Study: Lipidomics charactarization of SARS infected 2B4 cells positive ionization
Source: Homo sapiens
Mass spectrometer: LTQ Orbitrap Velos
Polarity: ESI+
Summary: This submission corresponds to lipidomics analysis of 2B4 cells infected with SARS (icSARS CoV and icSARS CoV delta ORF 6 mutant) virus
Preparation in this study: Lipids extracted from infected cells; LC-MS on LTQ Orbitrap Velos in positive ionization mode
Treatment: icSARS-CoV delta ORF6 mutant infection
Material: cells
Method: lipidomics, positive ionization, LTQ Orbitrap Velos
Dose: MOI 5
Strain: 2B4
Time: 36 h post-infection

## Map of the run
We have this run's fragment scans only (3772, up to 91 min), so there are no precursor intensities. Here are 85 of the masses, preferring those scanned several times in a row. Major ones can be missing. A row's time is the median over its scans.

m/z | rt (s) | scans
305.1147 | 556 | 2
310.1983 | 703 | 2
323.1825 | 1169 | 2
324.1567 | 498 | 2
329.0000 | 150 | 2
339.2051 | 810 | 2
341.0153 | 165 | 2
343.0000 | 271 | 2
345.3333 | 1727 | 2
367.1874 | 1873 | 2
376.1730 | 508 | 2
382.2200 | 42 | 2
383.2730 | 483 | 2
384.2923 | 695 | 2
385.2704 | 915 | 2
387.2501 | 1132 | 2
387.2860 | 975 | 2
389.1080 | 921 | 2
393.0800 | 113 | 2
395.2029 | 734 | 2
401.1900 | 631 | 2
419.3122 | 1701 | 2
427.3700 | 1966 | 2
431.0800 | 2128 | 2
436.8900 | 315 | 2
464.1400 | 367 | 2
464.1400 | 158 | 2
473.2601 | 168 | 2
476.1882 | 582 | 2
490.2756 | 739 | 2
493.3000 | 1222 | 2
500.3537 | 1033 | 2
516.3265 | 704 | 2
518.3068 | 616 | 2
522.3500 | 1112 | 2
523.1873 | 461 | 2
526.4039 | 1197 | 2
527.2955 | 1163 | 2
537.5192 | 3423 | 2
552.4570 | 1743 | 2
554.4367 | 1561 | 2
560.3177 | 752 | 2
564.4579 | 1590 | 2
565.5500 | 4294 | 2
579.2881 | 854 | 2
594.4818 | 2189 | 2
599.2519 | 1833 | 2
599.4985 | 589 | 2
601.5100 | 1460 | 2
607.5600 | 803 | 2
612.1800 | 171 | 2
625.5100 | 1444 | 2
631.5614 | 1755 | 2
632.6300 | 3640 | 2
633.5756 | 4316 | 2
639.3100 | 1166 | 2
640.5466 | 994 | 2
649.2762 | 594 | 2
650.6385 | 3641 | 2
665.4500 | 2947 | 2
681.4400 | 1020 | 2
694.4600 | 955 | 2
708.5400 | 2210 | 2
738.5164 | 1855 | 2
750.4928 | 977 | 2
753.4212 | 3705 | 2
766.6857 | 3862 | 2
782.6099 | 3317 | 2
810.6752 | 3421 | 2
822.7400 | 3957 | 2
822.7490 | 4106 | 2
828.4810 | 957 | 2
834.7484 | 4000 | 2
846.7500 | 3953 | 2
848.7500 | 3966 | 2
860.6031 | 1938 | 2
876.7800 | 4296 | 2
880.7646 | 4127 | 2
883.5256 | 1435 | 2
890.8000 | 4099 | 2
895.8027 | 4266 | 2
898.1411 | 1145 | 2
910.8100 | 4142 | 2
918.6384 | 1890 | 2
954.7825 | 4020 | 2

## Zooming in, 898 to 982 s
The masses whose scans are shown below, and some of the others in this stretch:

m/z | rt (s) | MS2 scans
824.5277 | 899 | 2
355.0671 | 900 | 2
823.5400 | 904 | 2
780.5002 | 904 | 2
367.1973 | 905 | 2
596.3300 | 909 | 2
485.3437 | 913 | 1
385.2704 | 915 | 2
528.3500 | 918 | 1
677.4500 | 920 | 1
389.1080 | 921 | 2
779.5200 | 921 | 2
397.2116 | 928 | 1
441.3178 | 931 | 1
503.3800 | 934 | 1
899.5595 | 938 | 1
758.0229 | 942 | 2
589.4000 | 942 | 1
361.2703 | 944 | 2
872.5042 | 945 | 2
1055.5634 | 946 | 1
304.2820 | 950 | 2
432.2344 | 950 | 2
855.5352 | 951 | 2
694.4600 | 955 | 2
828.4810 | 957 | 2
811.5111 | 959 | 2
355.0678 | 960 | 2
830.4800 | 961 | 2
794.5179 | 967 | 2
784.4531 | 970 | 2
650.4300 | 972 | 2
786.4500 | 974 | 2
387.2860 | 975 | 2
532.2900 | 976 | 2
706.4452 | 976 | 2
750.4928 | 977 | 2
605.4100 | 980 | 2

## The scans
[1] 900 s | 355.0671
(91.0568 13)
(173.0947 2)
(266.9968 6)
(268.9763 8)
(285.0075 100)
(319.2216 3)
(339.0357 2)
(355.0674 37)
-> Reads as siloxane background ion.

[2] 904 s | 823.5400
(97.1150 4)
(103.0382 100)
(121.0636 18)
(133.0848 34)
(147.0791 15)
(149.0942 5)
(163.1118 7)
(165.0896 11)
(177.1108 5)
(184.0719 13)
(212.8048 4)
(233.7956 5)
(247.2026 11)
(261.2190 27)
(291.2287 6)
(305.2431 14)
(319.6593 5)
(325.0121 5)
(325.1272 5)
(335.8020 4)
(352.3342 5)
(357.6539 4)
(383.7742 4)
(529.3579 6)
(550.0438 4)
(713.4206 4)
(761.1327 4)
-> Fragments with one fitting formula: 133.0848 C6H13O3+, 121.0636 C8H9O+, 103.0382 C4H7O3+. Commonly read as 133.0848 (polyethylene glycol unit), though other structures fit.

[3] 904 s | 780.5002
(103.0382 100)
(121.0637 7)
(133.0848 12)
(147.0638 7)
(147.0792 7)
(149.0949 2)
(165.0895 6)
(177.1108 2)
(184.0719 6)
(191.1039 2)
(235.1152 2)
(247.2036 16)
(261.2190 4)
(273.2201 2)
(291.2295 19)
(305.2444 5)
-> Fragments with one fitting formula: 133.0848 C6H13O3+, 121.0637 C8H9O+, 103.0382 C4H7O3+.

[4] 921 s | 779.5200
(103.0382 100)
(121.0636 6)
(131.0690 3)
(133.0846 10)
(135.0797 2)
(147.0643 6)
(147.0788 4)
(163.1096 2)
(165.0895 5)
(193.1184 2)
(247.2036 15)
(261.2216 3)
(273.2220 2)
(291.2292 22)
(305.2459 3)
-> Fragments with one fitting formula: 147.0643 C6H11O4+, 133.0846 C6H13O3+, 121.0636 C8H9O+, 103.0382 C4H7O3+.

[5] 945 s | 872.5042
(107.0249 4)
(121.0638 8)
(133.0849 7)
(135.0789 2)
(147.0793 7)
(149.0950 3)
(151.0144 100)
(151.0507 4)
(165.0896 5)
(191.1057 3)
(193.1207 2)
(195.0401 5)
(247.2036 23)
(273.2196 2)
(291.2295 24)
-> Fragments with one fitting formula: 133.0849 C6H13O3+, 121.0638 C8H9O+.

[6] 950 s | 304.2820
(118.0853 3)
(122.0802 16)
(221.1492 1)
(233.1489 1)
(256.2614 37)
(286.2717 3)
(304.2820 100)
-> Tentatively N,N-bis(2-hydroxyethyl)tridecan-1-amine oxide, CCCCCCCCCCCCC[N+]([O-])(CCO)CCO or a related isomer (C17H37NO3, [M+H]+). Likely class: Organonitrogen compounds.
Structure candidates for C17H37NO3 [M+H]+, most likely first:
N,N-bis(2-hydroxyethyl)tridecan-1-amine oxide, CCCCCCCCCCCCC[N+]([O-])(CCO)CCO (0.39)
other (0.61)
Fragment ions:
118.0853 C5H12NO2+
122.0802 C4H12NO3+
256.2614 C16H34NO+
286.2717 C17H36NO2+
304.2820 C17H38NO3+ precursor

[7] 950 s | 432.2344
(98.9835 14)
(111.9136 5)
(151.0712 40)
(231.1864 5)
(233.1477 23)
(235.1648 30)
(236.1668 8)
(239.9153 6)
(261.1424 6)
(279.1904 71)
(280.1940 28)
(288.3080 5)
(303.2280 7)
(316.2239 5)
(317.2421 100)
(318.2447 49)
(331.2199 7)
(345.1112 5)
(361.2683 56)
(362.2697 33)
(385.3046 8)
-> Ion formula probably C24H34NO6+. This scan alone may not settle the call. Much of the strong signal is not assigned to this ion.

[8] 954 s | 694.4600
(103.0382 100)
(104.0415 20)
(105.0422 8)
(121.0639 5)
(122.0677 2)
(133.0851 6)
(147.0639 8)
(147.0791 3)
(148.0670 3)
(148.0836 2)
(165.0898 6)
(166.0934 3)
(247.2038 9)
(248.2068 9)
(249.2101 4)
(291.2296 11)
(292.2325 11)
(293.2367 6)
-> Fragments with one fitting formula: 147.0639 C6H11O4+, 133.0851 C6H13O3+, 103.0382 C4H7O3+.

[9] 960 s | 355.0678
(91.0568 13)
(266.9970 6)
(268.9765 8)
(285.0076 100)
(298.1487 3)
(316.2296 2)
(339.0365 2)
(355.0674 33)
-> Reads as siloxane background ion.

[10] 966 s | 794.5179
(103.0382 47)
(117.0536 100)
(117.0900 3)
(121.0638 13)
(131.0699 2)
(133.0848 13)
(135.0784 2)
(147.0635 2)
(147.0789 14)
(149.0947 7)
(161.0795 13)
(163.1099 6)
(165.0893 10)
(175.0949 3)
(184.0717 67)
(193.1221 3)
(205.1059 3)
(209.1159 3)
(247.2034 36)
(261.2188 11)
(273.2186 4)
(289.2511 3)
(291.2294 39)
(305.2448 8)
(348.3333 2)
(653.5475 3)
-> Fragments with one fitting formula: 161.0795 C7H13O4+, 149.0947 C10H13O+, 147.0789 C10H11O+, 133.0848 C6H13O3+, 121.0638 C8H9O+, 117.0536 C5H9O3+, 103.0382 C4H7O3+.

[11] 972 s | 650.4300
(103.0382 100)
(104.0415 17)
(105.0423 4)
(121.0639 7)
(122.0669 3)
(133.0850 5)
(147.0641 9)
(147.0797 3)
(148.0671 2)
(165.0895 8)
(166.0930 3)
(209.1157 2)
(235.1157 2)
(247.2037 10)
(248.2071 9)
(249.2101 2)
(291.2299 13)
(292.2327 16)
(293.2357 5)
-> Fragments with one fitting formula: 147.0641 C6H11O4+, 121.0639 C8H9O+, 103.0382 C4H7O3+.

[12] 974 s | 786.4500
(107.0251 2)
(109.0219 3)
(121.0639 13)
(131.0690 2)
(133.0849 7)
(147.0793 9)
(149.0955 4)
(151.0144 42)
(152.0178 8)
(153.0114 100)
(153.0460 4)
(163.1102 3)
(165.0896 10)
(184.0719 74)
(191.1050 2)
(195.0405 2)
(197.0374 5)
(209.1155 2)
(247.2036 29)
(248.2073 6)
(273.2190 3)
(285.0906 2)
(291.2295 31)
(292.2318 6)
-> Fragments with one fitting formula: 133.0849 C6H13O3+, 121.0639 C8H9O+.

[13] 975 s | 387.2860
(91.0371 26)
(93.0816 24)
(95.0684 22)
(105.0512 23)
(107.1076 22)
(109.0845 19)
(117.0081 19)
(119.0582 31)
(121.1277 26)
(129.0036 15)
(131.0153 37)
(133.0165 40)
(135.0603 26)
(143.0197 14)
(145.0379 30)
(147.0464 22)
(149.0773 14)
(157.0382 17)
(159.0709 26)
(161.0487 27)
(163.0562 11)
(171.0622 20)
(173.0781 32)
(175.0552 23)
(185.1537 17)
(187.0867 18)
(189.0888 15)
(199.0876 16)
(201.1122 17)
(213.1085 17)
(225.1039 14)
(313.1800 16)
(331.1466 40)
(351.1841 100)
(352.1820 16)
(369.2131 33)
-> The ion is C25H39O3+. This scan alone may not settle the call. Much of the strong signal is not assigned to this ion.

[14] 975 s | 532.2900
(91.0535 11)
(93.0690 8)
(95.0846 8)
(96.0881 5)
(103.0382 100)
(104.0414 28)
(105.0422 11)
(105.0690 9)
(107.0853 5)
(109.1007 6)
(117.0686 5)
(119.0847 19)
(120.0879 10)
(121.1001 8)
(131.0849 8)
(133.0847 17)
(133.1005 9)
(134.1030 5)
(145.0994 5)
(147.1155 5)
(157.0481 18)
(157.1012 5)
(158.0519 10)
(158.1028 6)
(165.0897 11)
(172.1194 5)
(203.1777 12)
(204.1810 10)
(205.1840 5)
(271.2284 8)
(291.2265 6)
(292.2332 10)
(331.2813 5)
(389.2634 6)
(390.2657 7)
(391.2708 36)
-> Fragments with one fitting formula: 147.1155 C11H15+, 133.1005 C10H13+, 133.0847 C6H13O3+, 131.0849 C10H11+, 121.1001 C9H13+, 119.0847 C9H11+, 109.1007 C8H13+, 107.0853 C8H11+, 105.0690 C8H9+, 103.0382 C4H7O3+, 95.0846 C7H11+, 93.0690 C7H9+, 91.0535 C7H7+. Commonly read as 133.0847 (polyethylene glycol unit), though other structures fit.

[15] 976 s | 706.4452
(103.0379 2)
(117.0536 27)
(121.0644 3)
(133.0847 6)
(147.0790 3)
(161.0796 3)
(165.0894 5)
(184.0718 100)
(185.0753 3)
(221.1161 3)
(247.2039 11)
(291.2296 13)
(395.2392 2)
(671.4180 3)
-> Ranked ion formulas (unconfirmed): C39H64NO10+, score 0.19. Fragments with one fitting formula: 133.0847 C6H13O3+, 117.0536 C5H9O3+.

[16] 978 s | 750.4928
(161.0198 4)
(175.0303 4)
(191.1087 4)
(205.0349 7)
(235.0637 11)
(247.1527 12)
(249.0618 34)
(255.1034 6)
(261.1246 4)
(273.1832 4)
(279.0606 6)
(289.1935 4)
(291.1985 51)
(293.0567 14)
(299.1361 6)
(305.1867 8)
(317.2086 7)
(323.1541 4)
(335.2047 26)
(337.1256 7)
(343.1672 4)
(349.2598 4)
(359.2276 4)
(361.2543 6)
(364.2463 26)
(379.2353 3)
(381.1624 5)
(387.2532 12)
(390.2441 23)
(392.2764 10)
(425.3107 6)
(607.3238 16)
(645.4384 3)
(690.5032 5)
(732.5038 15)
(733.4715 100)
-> The ion is C38H72NO13+. This scan alone may not settle the call.

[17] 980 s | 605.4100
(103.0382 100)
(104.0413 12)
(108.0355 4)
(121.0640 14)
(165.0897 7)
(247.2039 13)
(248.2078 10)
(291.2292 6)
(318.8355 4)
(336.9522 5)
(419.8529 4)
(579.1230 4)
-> Ranked ion formulas (unconfirmed): C34H57N2O7+, score 0.15. Fragments with one fitting formula: 121.0640 C8H9O+, 103.0382 C4H7O3+.

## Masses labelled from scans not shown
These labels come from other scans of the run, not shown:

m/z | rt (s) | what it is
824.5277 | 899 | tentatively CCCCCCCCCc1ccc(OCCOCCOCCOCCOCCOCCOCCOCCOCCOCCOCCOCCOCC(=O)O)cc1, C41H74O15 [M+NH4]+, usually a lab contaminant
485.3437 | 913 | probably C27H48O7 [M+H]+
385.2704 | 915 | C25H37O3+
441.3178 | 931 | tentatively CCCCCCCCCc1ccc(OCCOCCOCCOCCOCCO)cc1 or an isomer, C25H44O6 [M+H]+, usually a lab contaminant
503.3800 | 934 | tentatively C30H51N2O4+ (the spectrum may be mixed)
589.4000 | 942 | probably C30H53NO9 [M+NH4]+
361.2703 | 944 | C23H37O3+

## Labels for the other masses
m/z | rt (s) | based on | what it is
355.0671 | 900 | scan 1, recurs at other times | probably a siloxane background ion (perhaps background, or a peak's tail)
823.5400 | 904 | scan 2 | unassigned
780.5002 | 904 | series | likely an ethoxylated polymer, in a series 44.026 Da apart in neutral mass
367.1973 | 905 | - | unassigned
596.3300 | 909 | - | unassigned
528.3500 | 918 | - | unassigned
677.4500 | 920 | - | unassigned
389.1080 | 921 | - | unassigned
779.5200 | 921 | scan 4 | unassigned
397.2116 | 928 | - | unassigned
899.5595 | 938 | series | likely an ethoxylated polymer, in a series 44.026 Da apart in neutral mass
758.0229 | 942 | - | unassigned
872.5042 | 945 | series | likely an ethoxylated polymer, in a series 44.026 Da apart in neutral mass
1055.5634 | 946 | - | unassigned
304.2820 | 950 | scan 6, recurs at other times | tentatively N,N-bis(2-hydroxyethyl)tridecan-1-amine oxide or an isomer, C17H37NO3 [M+H]+, usually a lab contaminant (perhaps background, or a peak's tail)
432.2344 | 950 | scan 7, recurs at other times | tentatively C24H34NO6+ (the spectrum may be mixed) (perhaps background, or a peak's tail)
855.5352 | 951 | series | likely an ethoxylated polymer, in a series 44.026 Da apart in neutral mass
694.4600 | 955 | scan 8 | unassigned
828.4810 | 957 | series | likely an ethoxylated polymer, in a series 44.026 Da apart in neutral mass
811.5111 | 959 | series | likely an ethoxylated polymer, in a series 44.026 Da apart in neutral mass
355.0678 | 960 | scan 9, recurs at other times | probably a siloxane background ion (perhaps background, or a peak's tail)
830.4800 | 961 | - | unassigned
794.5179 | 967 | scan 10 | unassigned
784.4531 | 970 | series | likely an ethoxylated polymer, in a series 44.026 Da apart in neutral mass
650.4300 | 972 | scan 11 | unassigned
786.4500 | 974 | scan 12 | unassigned
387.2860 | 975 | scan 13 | probably C25H39O3+ (the spectrum may be mixed)
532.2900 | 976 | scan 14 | unassigned
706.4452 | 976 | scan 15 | unassigned
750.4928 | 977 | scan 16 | probably C38H72NO13+
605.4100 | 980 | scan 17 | unassigned